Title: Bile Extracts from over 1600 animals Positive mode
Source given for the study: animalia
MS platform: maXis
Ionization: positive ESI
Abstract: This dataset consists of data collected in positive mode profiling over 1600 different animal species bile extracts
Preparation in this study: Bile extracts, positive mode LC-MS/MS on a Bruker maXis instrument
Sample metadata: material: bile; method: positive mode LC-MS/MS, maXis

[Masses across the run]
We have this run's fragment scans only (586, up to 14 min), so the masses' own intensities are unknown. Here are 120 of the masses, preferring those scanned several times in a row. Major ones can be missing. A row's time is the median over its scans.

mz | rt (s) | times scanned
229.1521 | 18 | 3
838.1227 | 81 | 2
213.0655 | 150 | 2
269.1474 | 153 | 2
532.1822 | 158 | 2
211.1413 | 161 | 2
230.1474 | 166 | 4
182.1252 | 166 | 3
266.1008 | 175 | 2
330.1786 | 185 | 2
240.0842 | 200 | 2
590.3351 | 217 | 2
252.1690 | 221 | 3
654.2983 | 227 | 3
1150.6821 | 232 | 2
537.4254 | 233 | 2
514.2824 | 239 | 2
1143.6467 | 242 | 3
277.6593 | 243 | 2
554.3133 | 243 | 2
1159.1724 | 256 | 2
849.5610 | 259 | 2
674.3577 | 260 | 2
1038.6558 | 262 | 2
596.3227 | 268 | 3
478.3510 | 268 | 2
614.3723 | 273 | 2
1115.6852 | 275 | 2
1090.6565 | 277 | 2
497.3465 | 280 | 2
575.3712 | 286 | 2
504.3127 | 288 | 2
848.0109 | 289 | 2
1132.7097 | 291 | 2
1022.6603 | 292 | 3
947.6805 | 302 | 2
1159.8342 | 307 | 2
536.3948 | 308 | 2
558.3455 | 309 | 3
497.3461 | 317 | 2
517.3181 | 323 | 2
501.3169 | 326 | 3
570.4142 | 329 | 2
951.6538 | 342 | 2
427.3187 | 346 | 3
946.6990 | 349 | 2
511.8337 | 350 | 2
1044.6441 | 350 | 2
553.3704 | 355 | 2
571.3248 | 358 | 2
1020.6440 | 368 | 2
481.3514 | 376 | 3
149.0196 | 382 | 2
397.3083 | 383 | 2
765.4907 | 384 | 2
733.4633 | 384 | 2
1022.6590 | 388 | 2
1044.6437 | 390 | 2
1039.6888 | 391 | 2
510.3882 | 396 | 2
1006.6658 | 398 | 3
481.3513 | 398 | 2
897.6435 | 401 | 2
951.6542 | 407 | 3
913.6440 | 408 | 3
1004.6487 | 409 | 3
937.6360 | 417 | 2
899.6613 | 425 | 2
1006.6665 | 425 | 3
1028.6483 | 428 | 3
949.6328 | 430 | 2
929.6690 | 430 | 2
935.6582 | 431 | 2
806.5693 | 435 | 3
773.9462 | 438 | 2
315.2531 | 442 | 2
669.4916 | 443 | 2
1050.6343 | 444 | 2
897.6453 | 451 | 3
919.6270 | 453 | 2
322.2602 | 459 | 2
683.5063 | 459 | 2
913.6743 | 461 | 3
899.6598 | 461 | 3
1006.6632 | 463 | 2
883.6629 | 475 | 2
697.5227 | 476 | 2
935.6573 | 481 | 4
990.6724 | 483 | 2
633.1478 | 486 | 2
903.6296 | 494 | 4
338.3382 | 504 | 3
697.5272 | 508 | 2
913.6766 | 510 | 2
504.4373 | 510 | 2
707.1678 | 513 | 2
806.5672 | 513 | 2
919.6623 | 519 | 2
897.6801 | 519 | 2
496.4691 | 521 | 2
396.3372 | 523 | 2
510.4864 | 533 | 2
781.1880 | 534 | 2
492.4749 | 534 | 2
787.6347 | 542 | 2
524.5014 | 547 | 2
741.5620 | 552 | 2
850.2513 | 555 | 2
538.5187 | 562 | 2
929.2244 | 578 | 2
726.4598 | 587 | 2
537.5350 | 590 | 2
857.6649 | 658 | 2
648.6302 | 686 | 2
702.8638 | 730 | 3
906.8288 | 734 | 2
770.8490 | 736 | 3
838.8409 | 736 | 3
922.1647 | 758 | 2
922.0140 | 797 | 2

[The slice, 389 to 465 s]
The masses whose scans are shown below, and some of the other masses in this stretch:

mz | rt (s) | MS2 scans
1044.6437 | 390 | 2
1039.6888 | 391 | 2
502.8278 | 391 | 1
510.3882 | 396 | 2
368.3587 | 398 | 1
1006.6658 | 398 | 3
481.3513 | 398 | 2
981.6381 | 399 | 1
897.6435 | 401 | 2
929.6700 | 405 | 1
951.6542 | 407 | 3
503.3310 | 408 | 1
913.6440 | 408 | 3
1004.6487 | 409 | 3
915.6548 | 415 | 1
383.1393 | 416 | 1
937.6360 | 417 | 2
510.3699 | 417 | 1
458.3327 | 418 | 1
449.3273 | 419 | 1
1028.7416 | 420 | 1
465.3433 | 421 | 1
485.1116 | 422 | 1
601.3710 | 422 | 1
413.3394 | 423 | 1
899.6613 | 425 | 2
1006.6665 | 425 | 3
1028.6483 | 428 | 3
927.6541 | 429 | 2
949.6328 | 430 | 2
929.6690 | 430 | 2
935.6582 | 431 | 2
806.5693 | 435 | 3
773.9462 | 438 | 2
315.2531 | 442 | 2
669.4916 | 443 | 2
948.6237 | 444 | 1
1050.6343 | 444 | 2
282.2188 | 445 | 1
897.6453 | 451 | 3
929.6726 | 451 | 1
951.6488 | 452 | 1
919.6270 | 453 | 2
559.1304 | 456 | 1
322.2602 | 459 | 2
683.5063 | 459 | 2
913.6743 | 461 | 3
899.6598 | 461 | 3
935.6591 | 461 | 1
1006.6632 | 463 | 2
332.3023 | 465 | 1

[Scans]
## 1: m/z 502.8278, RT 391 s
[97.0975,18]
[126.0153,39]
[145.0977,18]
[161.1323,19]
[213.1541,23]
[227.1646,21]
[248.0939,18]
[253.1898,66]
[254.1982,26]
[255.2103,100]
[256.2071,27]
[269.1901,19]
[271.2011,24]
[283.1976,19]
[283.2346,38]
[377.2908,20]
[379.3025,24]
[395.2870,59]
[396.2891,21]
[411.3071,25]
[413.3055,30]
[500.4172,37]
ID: By mass alone: 161.1323 C12H17+. No formula scored well. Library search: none.

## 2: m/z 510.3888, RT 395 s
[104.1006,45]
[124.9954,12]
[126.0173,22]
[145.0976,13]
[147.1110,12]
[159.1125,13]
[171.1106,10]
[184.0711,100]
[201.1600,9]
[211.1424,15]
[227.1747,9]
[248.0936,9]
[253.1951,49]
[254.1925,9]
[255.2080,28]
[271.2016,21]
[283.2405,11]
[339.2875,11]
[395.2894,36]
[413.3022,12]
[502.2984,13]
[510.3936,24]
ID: The ion is C26H57NO6P+. A better scan would help confirm this. Some main peaks are unassigned, so the spectrum may be mixed.

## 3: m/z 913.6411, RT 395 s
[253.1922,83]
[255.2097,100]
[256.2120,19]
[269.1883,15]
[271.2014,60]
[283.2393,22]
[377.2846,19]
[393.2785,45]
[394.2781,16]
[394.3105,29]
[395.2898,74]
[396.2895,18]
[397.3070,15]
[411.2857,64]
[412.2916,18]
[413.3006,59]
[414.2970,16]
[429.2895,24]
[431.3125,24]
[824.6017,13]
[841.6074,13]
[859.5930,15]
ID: Ion formula probably C46H95N2O11P2+. This ion alone may not settle the call. Estimated probability 0.54.
Assigned peaks:
271.2014 C14H27N2O3+
859.5930 C42H89N2O11P2+ (C4H6 lost)

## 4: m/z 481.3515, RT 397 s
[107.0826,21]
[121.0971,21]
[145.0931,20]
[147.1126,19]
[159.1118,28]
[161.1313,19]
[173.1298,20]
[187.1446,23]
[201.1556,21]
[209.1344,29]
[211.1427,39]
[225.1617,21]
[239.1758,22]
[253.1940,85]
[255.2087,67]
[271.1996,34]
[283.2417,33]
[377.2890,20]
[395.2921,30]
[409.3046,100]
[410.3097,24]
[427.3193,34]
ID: Ion formula probably C24H51NO6P+. What was isolated is the M+1 isotope of that ion. Estimated probability 0.53.

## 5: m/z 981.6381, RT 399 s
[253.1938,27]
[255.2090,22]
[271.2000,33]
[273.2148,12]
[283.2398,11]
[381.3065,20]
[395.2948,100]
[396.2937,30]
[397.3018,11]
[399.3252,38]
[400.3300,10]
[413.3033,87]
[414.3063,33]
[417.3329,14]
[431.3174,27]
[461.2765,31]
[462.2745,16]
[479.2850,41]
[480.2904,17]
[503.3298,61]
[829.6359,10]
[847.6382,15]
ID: Ion formula probably C59H90NaO10+. This ion alone may not settle the call. Estimated probability 0.69.
Assigned peaks:
431.3174 C27H43O4+

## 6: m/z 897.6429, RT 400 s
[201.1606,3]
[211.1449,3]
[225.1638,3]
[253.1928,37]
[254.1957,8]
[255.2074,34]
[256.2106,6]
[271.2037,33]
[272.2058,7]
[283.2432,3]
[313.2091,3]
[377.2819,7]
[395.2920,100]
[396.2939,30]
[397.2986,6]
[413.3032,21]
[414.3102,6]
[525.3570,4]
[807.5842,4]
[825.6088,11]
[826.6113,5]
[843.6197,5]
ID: Ion formula probably C54H89O10+. Estimated probability 0.61.
Chance of each structure for C27H44O5 [2M+H]+:
CC1CCC(C(C)C2CCC3C4C(O)CC5CC(O)CCC5(C)C4CC(O)C23C)OC1=O, p=0.08
CC(=CCCC(C)C1CCC2C3C(O)CC4CC(O)CCC4(C)C3CC(O)C12C)C(=O)O, p=0.07
something else, p=0.85
Assigned peaks:
271.2037 C19H27O+
377.2819 C27H37O+
395.2920 C27H39O2+
413.3032 C27H41O3+
825.6088 C54H81O6+
843.6197 C54H83O7+ (3 H2O lost)

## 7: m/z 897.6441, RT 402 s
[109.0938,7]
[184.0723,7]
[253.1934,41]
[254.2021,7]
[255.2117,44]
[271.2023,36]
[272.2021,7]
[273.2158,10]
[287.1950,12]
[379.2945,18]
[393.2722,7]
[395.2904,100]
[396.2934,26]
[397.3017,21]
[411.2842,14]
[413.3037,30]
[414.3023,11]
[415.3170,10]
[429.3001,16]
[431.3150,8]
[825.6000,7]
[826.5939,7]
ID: Ion formula probably C54H89O10+. Estimated probability 0.61.
Chance of each structure for C27H44O5 [2M+H]+:
CC1CCC(C(C)C2CCC3C4C(O)CC5CC(O)CCC5(C)C4CC(O)C23C)OC1=O, p=0.08
CC(=CCCC(C)C1CCC2C3C(O)CC4CC(O)CCC4(C)C3CC(O)C12C)C(=O)O, p=0.07
something else, p=0.85
Assigned peaks:
255.2117 C19H27+
395.2904 C27H39O2+
413.3037 C27H41O3+
415.3170 C27H43O3+
429.3001 C27H41O4+
431.3150 C27H43O4+
825.6000 C54H81O6+

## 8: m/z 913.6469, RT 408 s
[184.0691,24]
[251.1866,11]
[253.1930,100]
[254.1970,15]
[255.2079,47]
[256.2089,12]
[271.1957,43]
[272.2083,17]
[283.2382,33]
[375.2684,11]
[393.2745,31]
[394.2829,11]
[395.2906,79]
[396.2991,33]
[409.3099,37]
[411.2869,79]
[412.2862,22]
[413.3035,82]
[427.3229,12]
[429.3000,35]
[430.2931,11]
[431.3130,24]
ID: Ion formula probably C58H89O8+. A better scan would help confirm this. Estimated probability 0.81.
Assigned peaks:
251.1866 C12H27O5+
255.2079 C19H27+
375.2684 C27H35O+
393.2745 C27H37O2+
395.2906 C27H39O2+
409.3099 C28H41O2+
411.2869 C27H39O3+
413.3035 C27H41O3+
427.3229 C28H43O3+
429.3000 C27H41O4+
431.3130 C27H43O4+

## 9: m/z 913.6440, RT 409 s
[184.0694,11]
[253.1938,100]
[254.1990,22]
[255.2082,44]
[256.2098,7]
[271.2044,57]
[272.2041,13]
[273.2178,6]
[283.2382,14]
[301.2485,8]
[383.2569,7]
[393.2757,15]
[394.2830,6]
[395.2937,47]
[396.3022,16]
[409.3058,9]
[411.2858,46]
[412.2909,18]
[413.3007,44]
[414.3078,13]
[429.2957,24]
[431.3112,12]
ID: Ion formula probably C58H89O8+. A better scan would help confirm this. Estimated probability 0.78.
Assigned peaks:
255.2082 C19H27+
271.2044 C19H27O+
383.2569 C25H35O3+
393.2757 C27H37O2+
395.2937 C27H39O2+
409.3058 C28H41O2+
411.2858 C27H39O3+
413.3007 C27H41O3+
429.2957 C27H41O4+
431.3112 C27H43O4+

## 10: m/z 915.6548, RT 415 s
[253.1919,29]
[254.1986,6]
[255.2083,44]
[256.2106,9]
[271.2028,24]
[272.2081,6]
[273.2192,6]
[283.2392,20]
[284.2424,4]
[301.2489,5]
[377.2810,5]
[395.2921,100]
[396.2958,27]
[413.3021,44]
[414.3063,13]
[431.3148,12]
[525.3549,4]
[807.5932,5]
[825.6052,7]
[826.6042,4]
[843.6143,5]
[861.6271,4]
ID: Ion formula probably C58H89O8+. What was isolated is the M+2 isotope of that ion. Estimated probability 0.64.

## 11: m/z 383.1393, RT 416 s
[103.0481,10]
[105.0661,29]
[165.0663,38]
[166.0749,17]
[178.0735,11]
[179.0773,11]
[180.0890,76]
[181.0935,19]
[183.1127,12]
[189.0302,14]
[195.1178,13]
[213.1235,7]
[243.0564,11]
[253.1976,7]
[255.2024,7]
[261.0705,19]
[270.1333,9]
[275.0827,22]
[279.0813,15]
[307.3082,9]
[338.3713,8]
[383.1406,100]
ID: C22H24O4P+; most likely C22H23O4P as [M+H]+. No structure assigned.

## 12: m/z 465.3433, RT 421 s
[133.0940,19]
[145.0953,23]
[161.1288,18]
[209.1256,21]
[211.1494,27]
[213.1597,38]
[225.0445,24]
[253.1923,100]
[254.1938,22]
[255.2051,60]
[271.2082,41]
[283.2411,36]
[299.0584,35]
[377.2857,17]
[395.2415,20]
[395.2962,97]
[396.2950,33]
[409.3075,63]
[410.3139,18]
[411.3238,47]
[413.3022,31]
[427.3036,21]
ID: No formula scored well. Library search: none.

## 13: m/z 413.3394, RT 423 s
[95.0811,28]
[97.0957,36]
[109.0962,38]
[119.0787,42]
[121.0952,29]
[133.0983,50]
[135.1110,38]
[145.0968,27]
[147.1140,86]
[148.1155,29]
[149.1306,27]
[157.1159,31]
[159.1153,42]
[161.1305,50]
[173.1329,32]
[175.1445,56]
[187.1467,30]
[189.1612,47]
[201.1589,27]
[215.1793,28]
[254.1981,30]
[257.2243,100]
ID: Ion formula probably C28H45O2+. Some main peaks are unassigned, so the spectrum may be mixed.

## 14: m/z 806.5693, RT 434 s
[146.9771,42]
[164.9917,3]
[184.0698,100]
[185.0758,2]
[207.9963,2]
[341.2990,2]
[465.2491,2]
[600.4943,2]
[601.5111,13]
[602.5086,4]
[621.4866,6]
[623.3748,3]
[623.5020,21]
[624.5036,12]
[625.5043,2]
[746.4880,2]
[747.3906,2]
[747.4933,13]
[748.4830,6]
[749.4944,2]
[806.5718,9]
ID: The ion is C46H81NO8P+.

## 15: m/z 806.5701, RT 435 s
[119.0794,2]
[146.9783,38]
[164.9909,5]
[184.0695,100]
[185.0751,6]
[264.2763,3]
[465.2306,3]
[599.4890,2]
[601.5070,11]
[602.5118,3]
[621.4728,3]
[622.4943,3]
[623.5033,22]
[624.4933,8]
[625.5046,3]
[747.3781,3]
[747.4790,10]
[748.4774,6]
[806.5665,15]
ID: The ion is C46H81NO8P+.

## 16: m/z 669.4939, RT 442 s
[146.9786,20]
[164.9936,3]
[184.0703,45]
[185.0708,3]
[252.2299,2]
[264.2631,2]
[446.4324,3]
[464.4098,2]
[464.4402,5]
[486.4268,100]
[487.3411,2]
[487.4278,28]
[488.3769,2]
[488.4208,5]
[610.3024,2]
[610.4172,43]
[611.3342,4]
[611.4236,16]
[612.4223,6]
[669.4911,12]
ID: C35H71N2NaO6P+; most likely C35H71N2O6P as [M+Na]+. No structure assigned. Estimated probability 0.95. Likely class: Sphingolipids.
Assigned peaks:
610.4172 C32H62NNaO6P+ (C3H9N lost)
669.4911 C35H71N2NaO6P+ precursor

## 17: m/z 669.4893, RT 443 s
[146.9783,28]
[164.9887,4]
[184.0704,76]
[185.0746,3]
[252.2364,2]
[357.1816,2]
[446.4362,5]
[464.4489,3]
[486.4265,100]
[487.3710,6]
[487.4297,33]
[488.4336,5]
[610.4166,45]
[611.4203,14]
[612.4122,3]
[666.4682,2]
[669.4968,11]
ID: C35H71N2NaO6P+; most likely C35H71N2O6P as [M+Na]+. No structure assigned. Estimated probability 0.94. Likely class: Sphingolipids.
Assigned peaks:
610.4166 C32H62NNaO6P+ (C3H9N lost)
669.4968 C35H71N2NaO6P+ precursor

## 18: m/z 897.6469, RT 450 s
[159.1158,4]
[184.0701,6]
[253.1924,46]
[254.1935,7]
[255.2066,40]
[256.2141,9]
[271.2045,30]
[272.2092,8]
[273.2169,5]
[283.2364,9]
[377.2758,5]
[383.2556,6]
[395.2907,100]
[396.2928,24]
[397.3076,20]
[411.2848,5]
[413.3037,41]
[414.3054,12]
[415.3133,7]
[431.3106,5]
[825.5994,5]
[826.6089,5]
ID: Ion formula probably C54H89O10+. Estimated probability 0.61. Likely class: Steroids and steroid derivatives.
Chance of each structure for C27H44O5 [2M+H]+:
CC1CCC(C(C)C2CCC3C4C(O)CC5CC(O)CCC5(C)C4CC(O)C23C)OC1=O, p=0.08
CC(=CCCC(C)C1CCC2C3C(O)CC4CC(O)CCC4(C)C3CC(O)C12C)C(=O)O, p=0.07
something else, p=0.85
Assigned peaks:
271.2045 C19H27O+
383.2556 C25H35O3+
395.2907 C27H39O2+
397.3076 C27H41O2+
411.2848 C27H39O3+
413.3037 C27H41O3+
825.5994 C54H81O6+

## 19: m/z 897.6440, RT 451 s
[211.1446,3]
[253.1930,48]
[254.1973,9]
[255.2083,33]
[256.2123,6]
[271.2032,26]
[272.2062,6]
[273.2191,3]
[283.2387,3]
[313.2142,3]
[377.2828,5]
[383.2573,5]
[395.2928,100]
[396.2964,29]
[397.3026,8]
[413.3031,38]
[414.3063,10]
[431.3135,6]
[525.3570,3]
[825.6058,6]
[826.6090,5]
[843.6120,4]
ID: Ion formula probably C54H89O10+. Estimated probability 0.61. Likely class: Steroids and steroid derivatives.
Chance of each structure for C27H44O5 [2M+H]+:
CC1CCC(C(C)C2CCC3C4C(O)CC5CC(O)CCC5(C)C4CC(O)C23C)OC1=O, p=0.08
CC(=CCCC(C)C1CCC2C3C(O)CC4CC(O)CCC4(C)C3CC(O)C12C)C(=O)O, p=0.07
something else, p=0.85
Assigned peaks:
255.2083 C19H27+
271.2032 C19H27O+
377.2828 C27H37O+
383.2573 C25H35O3+
395.2928 C27H39O2+
413.3031 C27H41O3+
431.3135 C27H43O4+
825.6058 C54H81O6+

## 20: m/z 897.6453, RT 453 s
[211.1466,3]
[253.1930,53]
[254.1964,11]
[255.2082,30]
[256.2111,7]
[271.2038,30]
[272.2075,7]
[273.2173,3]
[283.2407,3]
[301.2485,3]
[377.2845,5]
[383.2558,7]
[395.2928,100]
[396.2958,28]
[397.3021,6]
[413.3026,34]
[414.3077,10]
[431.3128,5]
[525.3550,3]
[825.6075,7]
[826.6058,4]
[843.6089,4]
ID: Ion formula probably C54H89O10+. Estimated probability 0.61. Likely class: Steroids and steroid derivatives.
Chance of each structure for C27H44O5 [2M+H]+:
CC1CCC(C(C)C2CCC3C4C(O)CC5CC(O)CCC5(C)C4CC(O)C23C)OC1=O, p=0.08
CC(=CCCC(C)C1CCC2C3C(O)CC4CC(O)CCC4(C)C3CC(O)C12C)C(=O)O, p=0.07
something else, p=0.85
Assigned peaks:
255.2082 C19H27+
271.2038 C19H27O+
377.2845 C27H37O+
383.2558 C25H35O3+
395.2928 C27H39O2+
413.3026 C27H41O3+
431.3128 C27H43O4+
825.6075 C54H81O6+
843.6089 C54H83O7+ (3 H2O lost)

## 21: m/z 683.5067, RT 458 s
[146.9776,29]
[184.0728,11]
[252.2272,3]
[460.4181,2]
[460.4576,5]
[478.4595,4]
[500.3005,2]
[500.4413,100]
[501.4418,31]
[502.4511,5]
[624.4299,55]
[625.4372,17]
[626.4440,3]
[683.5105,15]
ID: C36H73N2NaO6P+; most likely C36H73N2O6P as [M+Na]+. No structure assigned. Estimated probability 0.96.
Assigned peaks:
624.4299 C33H64NNaO6P+ (C3H9N lost)
683.5105 C36H73N2NaO6P+ precursor

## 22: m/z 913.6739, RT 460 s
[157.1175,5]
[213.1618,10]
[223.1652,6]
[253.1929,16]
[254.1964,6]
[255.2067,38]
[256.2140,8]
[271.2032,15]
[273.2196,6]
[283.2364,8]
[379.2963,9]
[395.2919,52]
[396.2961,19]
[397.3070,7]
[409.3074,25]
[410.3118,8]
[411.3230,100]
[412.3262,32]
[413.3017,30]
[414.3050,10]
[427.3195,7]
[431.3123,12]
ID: Ion formula probably C50H97N4O6S2+. This ion alone may not settle the call. Estimated probability 0.65.
Assigned peaks:
213.1618 C16H21+
223.1652 C9H23N2O4+
255.2067 C14H27N2O2+
273.2196 C19H29O+
283.2364 C16H31N2O2+

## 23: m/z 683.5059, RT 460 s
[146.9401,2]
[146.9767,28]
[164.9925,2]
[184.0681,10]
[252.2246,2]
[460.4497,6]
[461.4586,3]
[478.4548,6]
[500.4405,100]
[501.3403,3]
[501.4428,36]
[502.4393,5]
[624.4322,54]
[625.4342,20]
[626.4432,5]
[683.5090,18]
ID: C36H73N2NaO6P+; most likely C36H73N2O6P as [M+Na]+. No structure assigned. Estimated probability 0.96.
Assigned peaks:
624.4322 C33H64NNaO6P+ (C3H9N lost)
683.5090 C36H73N2NaO6P+ precursor

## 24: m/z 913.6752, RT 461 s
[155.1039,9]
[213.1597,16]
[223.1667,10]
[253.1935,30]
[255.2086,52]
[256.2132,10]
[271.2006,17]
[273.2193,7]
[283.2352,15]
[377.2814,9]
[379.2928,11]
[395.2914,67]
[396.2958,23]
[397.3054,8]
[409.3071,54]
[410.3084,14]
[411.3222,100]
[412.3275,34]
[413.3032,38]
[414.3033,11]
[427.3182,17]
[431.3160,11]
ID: Ion formula probably C50H97N4O6S2+. This ion alone may not settle the call. Estimated probability 0.63.
Assigned peaks:
213.1597 C11H21N2O2+
223.1667 C9H23N2O4+
271.2006 C14H27N2O3+
283.2352 C16H31N2O2+
397.3054 C22H41N2O4+

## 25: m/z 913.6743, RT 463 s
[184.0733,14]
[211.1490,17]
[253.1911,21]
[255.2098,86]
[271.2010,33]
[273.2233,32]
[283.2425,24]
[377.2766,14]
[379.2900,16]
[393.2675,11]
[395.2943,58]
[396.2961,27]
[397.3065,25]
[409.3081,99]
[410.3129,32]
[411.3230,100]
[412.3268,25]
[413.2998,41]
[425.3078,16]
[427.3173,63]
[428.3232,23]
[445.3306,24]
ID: Ion formula probably C50H97N4O6S2+. This ion alone may not settle the call. Estimated probability 0.64.
Assigned peaks:
211.1490 C16H19+
255.2098 C19H27+
271.2010 C14H27N2O3+

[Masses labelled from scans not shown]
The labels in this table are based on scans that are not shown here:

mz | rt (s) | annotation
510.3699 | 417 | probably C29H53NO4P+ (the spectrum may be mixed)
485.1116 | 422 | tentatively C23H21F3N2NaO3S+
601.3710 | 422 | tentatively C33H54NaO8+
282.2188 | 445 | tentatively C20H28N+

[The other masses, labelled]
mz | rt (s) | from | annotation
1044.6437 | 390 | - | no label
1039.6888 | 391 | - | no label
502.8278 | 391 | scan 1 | no label
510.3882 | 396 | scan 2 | probably C26H57NO6P+ (the spectrum may be mixed)
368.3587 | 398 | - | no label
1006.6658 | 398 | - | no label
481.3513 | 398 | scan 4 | perhaps an isotope peak of C24H51NO6P+
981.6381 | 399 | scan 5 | tentatively C59H90NaO10+
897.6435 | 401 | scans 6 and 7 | tentatively C54H89O10+
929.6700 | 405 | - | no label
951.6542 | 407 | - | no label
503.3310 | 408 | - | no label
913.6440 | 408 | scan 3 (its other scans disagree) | tentatively C46H95N2O11P2+
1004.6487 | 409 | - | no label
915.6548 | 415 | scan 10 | perhaps an isotope peak of C58H89O8+
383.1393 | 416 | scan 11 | probably C22H23O4P [M+H]+
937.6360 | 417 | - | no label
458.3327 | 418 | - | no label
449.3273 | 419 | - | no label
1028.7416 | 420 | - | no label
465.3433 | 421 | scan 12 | no label
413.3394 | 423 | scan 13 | tentatively C28H45O2+ (the spectrum may be mixed)
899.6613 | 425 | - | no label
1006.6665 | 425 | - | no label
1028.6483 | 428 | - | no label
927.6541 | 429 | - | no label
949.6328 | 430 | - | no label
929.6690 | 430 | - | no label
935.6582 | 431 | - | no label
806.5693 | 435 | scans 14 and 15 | probably C46H81NO8P+
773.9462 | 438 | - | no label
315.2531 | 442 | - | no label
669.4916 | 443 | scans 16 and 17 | probably C35H71N2O6P [M+Na]+
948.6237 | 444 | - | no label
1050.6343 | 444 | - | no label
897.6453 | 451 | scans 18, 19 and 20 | tentatively C54H89O10+
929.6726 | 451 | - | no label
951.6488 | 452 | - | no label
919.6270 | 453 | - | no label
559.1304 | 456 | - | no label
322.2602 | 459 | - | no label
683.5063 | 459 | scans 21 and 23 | probably C36H73N2O6P [M+Na]+
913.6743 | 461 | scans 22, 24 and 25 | tentatively C50H97N4O6S2+
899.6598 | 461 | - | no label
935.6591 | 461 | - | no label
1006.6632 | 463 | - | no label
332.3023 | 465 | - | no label